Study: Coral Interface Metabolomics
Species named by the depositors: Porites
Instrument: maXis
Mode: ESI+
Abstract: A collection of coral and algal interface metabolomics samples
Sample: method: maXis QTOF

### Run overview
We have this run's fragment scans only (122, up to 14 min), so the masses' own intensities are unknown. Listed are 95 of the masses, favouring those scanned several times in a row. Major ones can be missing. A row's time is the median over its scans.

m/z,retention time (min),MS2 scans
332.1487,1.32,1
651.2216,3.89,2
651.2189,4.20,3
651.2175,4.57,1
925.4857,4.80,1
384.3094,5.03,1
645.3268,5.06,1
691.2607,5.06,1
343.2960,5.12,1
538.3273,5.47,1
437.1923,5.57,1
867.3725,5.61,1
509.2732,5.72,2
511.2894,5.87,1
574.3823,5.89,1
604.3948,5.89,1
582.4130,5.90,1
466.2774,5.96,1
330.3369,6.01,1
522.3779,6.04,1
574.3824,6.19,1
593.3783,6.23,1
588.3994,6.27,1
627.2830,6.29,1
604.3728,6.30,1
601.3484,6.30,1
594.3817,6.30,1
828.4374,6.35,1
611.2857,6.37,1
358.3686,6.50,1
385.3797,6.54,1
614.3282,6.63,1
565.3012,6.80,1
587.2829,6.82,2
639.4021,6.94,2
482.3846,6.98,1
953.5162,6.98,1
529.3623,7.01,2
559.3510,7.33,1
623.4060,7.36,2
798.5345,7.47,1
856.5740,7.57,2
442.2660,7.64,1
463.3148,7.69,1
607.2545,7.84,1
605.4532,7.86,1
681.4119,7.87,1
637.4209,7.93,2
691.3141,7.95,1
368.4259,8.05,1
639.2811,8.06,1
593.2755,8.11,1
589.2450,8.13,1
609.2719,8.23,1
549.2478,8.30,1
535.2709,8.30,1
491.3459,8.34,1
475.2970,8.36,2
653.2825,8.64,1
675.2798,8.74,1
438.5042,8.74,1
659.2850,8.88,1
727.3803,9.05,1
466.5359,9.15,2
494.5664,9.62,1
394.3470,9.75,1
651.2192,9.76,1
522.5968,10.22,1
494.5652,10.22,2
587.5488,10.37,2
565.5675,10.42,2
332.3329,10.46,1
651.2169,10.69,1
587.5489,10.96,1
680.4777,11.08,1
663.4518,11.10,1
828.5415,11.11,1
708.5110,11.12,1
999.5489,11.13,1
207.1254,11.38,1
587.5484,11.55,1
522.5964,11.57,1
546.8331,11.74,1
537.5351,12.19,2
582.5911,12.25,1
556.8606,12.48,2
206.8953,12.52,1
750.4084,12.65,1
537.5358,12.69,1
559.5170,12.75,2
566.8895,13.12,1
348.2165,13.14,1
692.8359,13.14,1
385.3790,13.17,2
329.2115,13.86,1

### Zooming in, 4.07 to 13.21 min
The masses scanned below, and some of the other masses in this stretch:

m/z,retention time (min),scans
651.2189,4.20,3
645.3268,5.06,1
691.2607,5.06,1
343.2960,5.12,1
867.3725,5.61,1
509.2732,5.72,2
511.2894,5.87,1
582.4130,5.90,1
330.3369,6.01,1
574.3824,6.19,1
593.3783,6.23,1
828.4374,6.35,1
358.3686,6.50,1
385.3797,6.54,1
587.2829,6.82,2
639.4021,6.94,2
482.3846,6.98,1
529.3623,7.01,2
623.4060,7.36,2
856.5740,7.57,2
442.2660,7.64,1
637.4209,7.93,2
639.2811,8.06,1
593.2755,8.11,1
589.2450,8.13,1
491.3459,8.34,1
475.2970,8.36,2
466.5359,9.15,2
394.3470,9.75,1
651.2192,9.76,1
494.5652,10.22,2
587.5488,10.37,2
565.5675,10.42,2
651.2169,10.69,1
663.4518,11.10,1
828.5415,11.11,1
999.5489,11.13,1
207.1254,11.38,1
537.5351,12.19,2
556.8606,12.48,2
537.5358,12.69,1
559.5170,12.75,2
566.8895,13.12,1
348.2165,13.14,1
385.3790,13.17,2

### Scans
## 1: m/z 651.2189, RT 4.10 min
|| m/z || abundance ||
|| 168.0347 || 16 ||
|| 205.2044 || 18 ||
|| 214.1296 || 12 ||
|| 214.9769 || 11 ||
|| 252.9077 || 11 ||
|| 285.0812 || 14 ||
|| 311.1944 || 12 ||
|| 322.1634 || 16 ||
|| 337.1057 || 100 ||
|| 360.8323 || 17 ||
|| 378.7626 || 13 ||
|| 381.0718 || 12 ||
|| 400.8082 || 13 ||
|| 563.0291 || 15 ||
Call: Tentative composition C36H36NaO10+. Much of the strong signal is not assigned to this ion.

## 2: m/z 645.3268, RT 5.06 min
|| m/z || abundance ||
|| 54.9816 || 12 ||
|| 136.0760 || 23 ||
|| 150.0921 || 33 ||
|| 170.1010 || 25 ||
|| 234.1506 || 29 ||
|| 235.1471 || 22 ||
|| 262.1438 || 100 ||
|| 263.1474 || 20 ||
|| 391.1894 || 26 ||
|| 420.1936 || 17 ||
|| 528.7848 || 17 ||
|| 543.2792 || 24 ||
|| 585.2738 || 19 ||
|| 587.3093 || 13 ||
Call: By mass alone: 150.0921 C9H12NO+, 136.0760 C8H10NO+. Possible markers: 136.0760 (tyrosine immonium).

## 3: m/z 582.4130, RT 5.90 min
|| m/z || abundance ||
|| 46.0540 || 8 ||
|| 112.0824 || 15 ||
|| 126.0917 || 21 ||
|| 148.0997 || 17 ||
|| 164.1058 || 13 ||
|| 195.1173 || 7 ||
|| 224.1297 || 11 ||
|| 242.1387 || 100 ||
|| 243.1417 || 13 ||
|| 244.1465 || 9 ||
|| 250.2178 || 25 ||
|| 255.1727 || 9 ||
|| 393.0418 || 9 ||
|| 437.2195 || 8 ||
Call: By mass alone: 126.0917 C7H12NO+.

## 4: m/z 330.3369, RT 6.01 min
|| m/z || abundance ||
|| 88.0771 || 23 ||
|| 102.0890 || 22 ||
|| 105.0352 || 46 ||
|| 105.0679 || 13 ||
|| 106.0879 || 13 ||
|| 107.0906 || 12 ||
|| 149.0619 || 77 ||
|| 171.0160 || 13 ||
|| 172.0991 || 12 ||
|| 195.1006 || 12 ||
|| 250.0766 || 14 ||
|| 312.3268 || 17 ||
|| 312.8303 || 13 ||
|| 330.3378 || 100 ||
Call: Tentative composition C20H44NO2+. Much of the strong signal is not assigned to this ion.

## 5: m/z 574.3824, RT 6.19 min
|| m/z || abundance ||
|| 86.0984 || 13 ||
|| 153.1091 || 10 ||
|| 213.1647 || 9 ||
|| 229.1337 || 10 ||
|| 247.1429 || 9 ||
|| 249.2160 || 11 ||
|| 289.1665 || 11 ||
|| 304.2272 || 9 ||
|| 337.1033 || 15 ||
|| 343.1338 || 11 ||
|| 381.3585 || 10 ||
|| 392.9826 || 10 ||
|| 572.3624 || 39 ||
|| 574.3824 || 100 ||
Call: Not annotated.

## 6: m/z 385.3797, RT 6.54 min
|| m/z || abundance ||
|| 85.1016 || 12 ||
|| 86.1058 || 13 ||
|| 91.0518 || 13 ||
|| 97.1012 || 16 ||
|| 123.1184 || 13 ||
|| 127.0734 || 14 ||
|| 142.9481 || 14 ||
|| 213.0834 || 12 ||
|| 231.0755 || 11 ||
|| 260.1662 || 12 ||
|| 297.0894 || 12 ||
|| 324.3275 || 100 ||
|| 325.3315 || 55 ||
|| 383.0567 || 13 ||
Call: By mass alone: 97.1012 C7H13+, 85.1016 C6H13+.

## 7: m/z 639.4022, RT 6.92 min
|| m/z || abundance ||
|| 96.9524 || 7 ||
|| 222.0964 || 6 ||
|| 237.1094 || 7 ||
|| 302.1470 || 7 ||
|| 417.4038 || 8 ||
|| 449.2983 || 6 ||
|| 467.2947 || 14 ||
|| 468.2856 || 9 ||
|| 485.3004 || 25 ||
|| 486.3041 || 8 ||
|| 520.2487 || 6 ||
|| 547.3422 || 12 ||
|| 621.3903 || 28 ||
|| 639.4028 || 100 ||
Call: Mass differences fit H2O to 621.3903.

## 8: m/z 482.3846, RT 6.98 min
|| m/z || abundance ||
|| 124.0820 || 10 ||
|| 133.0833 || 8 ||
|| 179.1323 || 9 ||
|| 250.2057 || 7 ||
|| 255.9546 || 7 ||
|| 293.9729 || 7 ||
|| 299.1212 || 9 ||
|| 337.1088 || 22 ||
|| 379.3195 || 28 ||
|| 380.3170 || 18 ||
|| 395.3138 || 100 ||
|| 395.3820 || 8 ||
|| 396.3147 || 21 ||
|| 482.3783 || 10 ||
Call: Candidate ion formulas, none certain: C28H52NO5+ 0.16.

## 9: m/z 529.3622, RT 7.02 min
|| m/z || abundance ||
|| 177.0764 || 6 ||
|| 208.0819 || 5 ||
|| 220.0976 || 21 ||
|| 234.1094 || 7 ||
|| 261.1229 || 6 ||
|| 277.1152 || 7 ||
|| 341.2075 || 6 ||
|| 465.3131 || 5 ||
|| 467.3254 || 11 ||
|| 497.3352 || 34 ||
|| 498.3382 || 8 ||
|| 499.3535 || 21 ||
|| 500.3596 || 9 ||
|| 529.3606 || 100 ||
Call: Mass differences fit CH2O to 499.3535, CH4O to 497.3352. Candidate ion formulas, none certain: C31H49N2O5+ 0.22.

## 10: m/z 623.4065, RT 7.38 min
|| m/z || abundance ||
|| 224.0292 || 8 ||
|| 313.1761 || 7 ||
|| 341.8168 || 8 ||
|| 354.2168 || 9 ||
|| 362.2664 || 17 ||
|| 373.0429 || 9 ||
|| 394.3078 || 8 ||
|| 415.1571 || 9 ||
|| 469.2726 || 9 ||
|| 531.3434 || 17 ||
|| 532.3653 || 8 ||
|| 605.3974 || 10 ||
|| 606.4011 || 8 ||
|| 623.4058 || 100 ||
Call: Tentative composition C40H56NaO4+. This scan alone may not settle the call.

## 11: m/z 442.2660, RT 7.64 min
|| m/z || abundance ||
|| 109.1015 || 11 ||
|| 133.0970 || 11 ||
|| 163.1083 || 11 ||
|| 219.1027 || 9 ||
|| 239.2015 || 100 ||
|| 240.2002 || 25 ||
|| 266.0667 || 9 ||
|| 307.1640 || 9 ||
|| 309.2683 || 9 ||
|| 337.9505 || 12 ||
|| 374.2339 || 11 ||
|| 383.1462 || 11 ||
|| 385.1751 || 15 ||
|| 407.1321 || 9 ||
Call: By mass alone: 133.0970 C5H13N2O2+, 109.1015 C8H13+.

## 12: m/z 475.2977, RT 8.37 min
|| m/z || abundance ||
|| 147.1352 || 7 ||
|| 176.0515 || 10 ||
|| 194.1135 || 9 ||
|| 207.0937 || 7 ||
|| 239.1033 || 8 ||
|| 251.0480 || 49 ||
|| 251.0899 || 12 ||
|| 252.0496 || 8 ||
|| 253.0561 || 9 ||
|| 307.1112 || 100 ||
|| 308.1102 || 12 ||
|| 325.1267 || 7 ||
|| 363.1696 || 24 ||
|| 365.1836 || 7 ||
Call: Tentative composition C28H44O4P+. This scan alone may not settle the call.

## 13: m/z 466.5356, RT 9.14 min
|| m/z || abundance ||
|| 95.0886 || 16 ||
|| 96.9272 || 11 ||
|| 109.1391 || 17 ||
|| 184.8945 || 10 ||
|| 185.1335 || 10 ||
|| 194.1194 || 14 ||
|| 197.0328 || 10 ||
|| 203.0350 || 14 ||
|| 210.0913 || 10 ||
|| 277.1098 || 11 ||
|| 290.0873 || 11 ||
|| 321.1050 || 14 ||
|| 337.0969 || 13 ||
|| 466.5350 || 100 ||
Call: Tentative composition C32H68N+. This scan alone may not settle the call. Much of the strong signal is not assigned to this ion.

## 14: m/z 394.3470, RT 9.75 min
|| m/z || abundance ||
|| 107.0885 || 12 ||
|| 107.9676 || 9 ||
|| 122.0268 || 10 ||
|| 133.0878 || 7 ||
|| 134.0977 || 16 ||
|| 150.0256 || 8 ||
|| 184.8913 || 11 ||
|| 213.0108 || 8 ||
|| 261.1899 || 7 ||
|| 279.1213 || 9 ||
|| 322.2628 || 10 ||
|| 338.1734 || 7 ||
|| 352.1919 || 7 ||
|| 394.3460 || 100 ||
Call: Tentative composition C28H44N+. The call may need more than this one scan.

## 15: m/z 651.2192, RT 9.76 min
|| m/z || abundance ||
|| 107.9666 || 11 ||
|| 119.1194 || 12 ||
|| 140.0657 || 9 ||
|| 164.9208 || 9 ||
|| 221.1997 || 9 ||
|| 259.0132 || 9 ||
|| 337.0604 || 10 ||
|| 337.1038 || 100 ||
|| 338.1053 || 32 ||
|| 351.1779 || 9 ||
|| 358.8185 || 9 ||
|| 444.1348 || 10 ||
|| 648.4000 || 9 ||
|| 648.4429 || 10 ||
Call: Tentative composition C36H36NaO10+. Estimated probability 0.60.
Peaks:
  337.1038 = C18H18NaO5+

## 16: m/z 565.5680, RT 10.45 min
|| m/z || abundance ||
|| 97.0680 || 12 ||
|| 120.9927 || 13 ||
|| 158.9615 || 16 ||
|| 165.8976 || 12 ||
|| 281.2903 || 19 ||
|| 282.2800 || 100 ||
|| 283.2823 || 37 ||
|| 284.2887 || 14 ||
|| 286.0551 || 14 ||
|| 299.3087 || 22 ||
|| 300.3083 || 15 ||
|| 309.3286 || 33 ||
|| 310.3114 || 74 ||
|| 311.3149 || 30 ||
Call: Composition C36H73N2O2+; not identified further. This scan alone may not settle the call.

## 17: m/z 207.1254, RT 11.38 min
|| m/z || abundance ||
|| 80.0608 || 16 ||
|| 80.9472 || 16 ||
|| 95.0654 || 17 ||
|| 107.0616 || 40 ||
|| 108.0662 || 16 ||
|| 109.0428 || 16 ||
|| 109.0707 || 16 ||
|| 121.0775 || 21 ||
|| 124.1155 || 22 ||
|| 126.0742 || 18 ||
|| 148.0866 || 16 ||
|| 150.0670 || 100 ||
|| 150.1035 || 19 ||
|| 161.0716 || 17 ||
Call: By mass alone: 148.0866 C8H10N3+.

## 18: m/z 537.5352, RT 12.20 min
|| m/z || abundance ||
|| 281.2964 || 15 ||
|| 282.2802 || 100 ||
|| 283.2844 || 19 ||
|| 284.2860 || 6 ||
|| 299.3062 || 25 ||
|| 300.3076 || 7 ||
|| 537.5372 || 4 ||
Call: C34H69N2O2+; most likely C34H68N2O2 as [M+H]+. No structure assigned. This scan alone may not settle the call. Estimated probability 0.75.
Candidates for C34H68N2O2 [M+H]+, with the chance of each:
  N-[2-(hexadecanoylamino)ethyl]hexadecanamide, CCCCCCCCCCCCCCCC(=O)NCCNC(=O)CCCCCCCCCCCCCCC, p=0.26
  2-hexyl-N-[2-(2-hexyldecanoylamino)ethyl]decanamide, CCCCCCCCC(CCCCCC)C(=O)NCCNC(=O)C(CCCCCC)CCCCCCCC, p=0.04
  not listed, p=0.70
Peaks:
  537.5372 = precursor
  299.3062 = C18H39N2O+
  282.2802 = C18H36NO+
  281.2964 = C18H37N2+

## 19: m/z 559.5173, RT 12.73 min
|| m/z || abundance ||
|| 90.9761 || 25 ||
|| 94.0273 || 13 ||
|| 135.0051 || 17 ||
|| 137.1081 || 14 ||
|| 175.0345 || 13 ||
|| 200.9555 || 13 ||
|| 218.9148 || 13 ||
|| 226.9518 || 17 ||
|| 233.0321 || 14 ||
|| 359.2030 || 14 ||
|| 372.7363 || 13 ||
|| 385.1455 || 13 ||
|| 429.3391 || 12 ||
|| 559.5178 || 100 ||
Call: Tentative composition C34H68N2NaO2+. Another ion of the same compound would help confirm this. Much of the strong signal is not assigned to this ion.

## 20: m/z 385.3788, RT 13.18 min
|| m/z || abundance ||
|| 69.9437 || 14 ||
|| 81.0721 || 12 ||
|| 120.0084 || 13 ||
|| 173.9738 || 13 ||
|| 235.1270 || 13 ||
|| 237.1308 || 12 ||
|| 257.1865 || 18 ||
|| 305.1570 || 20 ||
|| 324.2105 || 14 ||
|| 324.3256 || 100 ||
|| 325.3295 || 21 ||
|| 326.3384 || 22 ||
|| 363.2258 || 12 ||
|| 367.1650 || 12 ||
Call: Tentative composition C23H49N2O2+. Much of the strong signal is not assigned to this ion.

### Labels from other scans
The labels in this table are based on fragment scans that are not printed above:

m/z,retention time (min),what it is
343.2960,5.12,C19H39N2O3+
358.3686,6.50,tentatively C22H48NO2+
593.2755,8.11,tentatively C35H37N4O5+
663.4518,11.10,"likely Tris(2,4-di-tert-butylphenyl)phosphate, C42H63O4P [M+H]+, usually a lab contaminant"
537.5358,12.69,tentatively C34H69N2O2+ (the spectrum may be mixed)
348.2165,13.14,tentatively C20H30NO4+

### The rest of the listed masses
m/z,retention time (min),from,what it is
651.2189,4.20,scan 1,tentatively C36H36NaO10+ (the spectrum may be mixed)
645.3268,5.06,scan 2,no label
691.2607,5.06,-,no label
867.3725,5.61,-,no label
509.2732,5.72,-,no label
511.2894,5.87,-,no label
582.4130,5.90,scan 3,no label
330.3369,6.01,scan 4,tentatively C20H44NO2+ (the spectrum may be mixed)
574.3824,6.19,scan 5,no label
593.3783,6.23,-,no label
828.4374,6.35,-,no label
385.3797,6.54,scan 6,no label
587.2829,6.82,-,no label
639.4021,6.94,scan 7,no label
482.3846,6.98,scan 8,no label
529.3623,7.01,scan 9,no label
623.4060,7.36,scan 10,tentatively C40H56NaO4+
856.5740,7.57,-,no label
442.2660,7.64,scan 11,no label
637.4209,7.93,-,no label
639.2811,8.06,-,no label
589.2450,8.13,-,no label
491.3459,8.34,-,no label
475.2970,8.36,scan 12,tentatively C28H44O4P+
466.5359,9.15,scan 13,tentatively C32H68N+ (the spectrum may be mixed)
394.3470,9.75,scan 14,tentatively C28H44N+
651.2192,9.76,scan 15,tentatively C36H36NaO10+
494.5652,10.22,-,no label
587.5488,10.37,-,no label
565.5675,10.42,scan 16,probably C36H73N2O2+
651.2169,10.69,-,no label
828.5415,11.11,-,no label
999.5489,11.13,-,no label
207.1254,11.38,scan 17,no label
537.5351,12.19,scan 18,probably C34H68N2O2 [M+H]+
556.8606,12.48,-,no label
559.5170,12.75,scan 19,tentatively C34H68N2NaO2+ (the spectrum may be mixed)
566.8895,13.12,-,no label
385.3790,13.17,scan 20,tentatively C23H49N2O2+ (the spectrum may be mixed)